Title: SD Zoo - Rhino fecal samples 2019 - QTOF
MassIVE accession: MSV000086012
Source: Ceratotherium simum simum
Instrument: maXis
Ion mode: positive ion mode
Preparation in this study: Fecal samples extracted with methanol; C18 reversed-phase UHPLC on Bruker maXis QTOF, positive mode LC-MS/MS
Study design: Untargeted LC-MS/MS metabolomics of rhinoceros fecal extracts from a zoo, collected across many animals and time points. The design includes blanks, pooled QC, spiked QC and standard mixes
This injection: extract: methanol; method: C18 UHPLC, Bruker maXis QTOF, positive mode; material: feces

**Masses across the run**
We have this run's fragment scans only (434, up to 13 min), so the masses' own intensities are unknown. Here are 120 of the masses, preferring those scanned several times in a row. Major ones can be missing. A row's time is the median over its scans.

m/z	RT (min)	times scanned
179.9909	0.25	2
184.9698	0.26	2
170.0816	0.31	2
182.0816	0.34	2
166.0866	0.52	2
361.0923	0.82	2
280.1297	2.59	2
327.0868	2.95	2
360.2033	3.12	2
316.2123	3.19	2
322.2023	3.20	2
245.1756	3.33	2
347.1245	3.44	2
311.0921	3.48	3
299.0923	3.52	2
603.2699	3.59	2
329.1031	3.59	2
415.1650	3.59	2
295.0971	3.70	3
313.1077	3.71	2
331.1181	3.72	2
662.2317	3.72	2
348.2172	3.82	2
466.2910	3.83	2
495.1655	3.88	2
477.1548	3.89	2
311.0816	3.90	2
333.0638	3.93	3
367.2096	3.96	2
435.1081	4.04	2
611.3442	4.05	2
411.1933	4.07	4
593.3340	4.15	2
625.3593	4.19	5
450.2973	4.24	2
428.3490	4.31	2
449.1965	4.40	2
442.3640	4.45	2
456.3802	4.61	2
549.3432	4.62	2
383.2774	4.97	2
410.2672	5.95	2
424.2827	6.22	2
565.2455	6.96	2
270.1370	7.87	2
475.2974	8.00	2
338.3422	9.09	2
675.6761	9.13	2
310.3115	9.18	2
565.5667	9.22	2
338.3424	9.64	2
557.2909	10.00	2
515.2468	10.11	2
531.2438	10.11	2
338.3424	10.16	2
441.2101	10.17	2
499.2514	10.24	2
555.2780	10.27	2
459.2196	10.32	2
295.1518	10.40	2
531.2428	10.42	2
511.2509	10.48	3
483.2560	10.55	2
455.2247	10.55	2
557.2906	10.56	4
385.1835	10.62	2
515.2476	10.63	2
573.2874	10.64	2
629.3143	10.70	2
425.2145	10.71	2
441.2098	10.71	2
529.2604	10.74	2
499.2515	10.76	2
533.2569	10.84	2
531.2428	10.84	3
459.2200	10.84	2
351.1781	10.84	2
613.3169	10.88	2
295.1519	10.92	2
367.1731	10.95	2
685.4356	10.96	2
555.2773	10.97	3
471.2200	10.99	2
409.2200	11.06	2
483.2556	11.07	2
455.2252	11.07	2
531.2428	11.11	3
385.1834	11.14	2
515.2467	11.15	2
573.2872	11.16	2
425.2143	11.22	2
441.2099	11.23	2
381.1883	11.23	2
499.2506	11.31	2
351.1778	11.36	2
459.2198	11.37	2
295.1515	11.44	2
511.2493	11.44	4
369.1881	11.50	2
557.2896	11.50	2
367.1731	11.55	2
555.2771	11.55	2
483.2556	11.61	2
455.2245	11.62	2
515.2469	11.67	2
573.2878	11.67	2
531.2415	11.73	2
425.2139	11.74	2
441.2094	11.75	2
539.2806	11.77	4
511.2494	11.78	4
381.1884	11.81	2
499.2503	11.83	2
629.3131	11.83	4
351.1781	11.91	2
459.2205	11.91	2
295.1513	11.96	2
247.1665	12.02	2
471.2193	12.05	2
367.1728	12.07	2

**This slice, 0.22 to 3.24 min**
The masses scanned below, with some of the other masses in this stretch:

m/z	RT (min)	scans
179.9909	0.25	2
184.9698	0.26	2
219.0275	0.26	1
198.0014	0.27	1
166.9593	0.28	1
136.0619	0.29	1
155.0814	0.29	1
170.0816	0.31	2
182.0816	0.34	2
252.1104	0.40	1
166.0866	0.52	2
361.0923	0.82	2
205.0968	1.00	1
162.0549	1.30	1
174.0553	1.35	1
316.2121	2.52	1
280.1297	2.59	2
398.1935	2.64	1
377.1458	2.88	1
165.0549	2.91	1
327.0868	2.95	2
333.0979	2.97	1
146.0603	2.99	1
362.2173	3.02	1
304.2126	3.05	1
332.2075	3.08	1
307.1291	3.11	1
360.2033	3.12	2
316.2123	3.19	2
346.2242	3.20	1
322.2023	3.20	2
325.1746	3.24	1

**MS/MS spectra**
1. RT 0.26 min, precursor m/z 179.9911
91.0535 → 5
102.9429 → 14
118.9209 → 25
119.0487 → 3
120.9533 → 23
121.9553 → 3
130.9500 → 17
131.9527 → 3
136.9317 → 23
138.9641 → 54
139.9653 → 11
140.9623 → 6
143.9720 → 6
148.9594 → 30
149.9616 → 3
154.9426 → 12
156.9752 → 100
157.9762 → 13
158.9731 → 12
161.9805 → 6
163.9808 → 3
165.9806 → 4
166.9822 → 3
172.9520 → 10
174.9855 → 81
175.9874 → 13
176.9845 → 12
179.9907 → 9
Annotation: Likely inorganic or metal-containing ion.

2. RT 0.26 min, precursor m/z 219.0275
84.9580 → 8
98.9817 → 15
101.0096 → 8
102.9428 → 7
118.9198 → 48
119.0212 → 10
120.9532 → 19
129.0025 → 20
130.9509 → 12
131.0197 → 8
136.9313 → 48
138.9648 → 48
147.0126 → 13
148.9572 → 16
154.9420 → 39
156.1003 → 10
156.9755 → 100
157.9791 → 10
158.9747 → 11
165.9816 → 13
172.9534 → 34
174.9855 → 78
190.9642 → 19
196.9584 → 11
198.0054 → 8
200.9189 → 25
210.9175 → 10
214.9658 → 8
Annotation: Likely inorganic or metal-containing ion.

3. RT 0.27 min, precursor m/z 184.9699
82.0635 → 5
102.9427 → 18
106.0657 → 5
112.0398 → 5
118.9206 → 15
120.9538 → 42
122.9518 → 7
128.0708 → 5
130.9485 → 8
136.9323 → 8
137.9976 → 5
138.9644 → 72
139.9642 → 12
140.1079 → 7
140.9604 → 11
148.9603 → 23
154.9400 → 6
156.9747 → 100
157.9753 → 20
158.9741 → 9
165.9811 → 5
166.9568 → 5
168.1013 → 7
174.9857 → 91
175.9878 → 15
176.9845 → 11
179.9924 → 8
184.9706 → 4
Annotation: Likely inorganic or metal-containing ion.

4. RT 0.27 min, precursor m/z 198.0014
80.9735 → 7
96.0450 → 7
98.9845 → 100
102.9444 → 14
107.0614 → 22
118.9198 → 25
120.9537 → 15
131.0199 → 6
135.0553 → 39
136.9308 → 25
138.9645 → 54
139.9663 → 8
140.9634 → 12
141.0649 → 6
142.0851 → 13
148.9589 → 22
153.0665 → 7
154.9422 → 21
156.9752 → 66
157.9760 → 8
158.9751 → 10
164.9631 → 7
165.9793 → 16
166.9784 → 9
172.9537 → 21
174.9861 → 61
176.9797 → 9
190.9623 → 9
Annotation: Likely inorganic or metal-containing ion.

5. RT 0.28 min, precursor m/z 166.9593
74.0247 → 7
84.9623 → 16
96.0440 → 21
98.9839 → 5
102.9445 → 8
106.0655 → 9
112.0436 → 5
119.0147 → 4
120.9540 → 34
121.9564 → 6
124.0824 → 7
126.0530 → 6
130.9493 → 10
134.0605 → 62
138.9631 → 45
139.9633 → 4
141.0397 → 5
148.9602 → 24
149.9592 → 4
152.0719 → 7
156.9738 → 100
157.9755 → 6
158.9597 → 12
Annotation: Likely inorganic or metal-containing ion.

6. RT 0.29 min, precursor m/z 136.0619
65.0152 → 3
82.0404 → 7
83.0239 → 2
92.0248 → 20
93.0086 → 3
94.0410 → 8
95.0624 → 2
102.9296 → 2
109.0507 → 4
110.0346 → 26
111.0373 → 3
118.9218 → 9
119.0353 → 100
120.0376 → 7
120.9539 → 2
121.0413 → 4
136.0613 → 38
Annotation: Mass differences fit NH3 to 119.0353. Best ion formula, uncertain: C5H6N5+. This spectrum alone may not be enough to confirm it.

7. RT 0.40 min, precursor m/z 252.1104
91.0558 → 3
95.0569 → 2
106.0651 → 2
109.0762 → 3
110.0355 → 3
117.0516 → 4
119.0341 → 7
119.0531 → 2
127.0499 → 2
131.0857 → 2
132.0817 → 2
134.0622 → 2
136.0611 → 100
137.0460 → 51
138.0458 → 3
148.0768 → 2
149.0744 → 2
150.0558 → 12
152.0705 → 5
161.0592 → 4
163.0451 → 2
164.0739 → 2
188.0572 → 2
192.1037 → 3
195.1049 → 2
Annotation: [M+H]+ of C10H13N5O3; best candidate, uncertain: Deoxyadenosine, Nc1ncnc2c1ncn2C1CC(O)C(CO)O1.
Chance of each structure for C10H13N5O3 [M+H]+: 0.58 Deoxyadenosine, Nc1ncnc2c1ncn2C1CC(O)C(CO)O1; 0.04 5'-deoxyadenosine, CC1OC(n2cnc3c(N)ncnc32)C(O)C1O; 0.04 cordycepin, Nc1ncnc2c1ncn2C1OC(CO)CC1O; 0.34 not listed

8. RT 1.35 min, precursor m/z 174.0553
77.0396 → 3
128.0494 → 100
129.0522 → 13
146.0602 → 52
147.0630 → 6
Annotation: Mass differences fit CO to 146.0602, CH2O2 to 128.0494. [M+H]+ of C10H7NO2; best candidate, uncertain: 2-quinolinecarboxylic acid, O=C(O)c1ccc2ccccc2n1.
Chance of each structure for C10H7NO2 [M+H]+: 0.64 2-quinolinecarboxylic acid, O=C(O)c1ccc2ccccc2n1; 0.36 not listed

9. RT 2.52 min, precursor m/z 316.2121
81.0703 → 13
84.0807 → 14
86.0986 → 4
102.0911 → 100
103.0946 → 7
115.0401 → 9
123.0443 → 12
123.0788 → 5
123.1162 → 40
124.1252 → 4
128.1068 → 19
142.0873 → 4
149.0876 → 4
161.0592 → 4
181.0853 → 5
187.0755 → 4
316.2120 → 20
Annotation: C16H30NO5+; most likely C16H29NO5 as [M+H]+. No structure assigned. Likely class: Fatty Acyls.
Chance of each structure for C16H29NO5 [M+H]+: 0.11 COC(=O)CCC(=O)OCCN1C(C)(C)CC(O)CC1(C)C; 0.03 CC1(C)CC(OC(=O)CCCC(=O)O)CC(C)(C)N1CCO (in silico); 0.03 COC(=O)CCC(=O)OC1CC(C)(C)N(CCO)C(C)(C)C1 (in silico); 0.83 not listed

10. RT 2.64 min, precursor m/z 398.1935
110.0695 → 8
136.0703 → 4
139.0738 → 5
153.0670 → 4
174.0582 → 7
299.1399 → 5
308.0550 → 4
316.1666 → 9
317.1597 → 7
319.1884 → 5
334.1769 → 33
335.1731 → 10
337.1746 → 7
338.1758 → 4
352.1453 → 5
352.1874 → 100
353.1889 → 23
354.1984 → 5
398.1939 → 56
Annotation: Mass differences fit CH2O2 to 352.1874, CH2O2 + H2O to 334.1769. Formula candidates: C21H29NNaO5+, score 0.09.

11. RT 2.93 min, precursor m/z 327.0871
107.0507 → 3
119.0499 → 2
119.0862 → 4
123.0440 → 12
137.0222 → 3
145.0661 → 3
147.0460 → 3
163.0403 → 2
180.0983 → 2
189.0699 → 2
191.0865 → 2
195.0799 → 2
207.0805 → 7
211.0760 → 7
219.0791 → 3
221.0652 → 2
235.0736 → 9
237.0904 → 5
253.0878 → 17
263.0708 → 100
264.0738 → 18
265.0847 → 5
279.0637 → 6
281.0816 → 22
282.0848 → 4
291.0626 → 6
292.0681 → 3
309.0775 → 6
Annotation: Mass differences fit CH2O2 to 281.0816, CH2O2 + H2O to 263.0708. C18H15O6+; most likely C18H14O6 as [M+H]+. No structure assigned.

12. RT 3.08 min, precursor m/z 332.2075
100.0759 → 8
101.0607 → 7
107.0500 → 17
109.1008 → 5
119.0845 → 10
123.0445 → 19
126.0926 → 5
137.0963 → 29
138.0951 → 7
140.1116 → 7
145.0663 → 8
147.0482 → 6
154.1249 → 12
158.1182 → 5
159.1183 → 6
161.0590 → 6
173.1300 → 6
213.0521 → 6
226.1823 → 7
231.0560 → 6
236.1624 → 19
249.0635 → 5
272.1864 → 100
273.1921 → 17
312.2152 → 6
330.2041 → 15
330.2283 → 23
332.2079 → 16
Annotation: Mass differences fit C2H4O2 to 272.1864. C16H30NO6+; most likely C16H29NO6 as [M+H]+. No structure assigned. A better scan would help confirm this.

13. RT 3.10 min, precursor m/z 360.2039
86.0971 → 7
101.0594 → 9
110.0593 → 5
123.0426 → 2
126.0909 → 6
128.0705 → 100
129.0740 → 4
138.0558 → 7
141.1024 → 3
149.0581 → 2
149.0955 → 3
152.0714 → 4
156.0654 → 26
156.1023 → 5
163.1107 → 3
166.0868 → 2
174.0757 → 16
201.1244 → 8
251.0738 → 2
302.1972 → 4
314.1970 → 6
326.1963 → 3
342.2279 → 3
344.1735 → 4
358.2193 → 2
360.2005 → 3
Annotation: C17H30NO7+; most likely C17H29NO7 as [M+H]+. No structure assigned. Likely class: Carboxylic acids and derivatives.

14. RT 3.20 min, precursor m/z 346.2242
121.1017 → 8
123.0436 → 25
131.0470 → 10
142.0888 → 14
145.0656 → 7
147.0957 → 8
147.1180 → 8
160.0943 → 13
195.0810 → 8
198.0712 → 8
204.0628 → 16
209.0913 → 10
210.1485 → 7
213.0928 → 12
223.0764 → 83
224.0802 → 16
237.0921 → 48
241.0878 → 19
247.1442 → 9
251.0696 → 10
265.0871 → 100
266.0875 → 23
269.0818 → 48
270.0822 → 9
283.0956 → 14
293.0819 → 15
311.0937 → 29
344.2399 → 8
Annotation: Best ion formula, uncertain: C17H32NO6+. A better scan would help confirm this. Much of the strong signal is not assigned to this ion.

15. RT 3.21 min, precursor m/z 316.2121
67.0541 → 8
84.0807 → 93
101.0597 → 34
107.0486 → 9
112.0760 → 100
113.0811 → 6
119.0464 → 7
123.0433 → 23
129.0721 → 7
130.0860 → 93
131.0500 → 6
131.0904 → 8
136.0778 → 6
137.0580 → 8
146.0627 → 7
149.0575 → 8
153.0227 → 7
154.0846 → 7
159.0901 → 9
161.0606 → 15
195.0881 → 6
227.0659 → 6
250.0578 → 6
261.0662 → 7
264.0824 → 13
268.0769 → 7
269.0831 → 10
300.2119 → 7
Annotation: Best ion formula, uncertain: C16H30NO5+.

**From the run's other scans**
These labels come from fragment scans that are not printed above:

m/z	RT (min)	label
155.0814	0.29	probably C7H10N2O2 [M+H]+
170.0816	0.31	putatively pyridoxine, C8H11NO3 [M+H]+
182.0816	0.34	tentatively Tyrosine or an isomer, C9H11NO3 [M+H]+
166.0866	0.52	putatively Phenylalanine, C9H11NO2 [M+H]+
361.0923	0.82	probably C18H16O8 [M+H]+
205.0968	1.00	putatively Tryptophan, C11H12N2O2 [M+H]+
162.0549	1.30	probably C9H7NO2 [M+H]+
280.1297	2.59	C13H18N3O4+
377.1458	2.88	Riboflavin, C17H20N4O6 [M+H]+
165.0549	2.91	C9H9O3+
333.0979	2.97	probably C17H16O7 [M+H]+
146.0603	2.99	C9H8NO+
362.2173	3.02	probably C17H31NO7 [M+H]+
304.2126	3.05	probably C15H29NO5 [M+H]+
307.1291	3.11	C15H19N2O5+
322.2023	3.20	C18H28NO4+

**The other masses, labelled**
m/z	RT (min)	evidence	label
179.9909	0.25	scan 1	probably an inorganic or metal-containing ion
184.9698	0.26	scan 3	probably an inorganic or metal-containing ion
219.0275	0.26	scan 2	probably an inorganic or metal-containing ion
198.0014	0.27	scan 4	probably an inorganic or metal-containing ion
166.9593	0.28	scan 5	probably an inorganic or metal-containing ion
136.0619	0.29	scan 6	tentatively C5H6N5+
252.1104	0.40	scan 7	tentatively Deoxyadenosine, C10H13N5O3 [M+H]+
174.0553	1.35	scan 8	tentatively 2-quinolinecarboxylic acid, C10H7NO2 [M+H]+
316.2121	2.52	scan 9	probably C16H29NO5 [M+H]+
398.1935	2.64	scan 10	unknown
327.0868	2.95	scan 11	probably C18H14O6 [M+H]+
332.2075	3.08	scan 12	probably C16H29NO6 [M+H]+
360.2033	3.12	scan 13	probably C17H29NO7 [M+H]+
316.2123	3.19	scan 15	tentatively C16H30NO5+
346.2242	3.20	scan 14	tentatively C17H32NO6+ (the spectrum may be mixed)
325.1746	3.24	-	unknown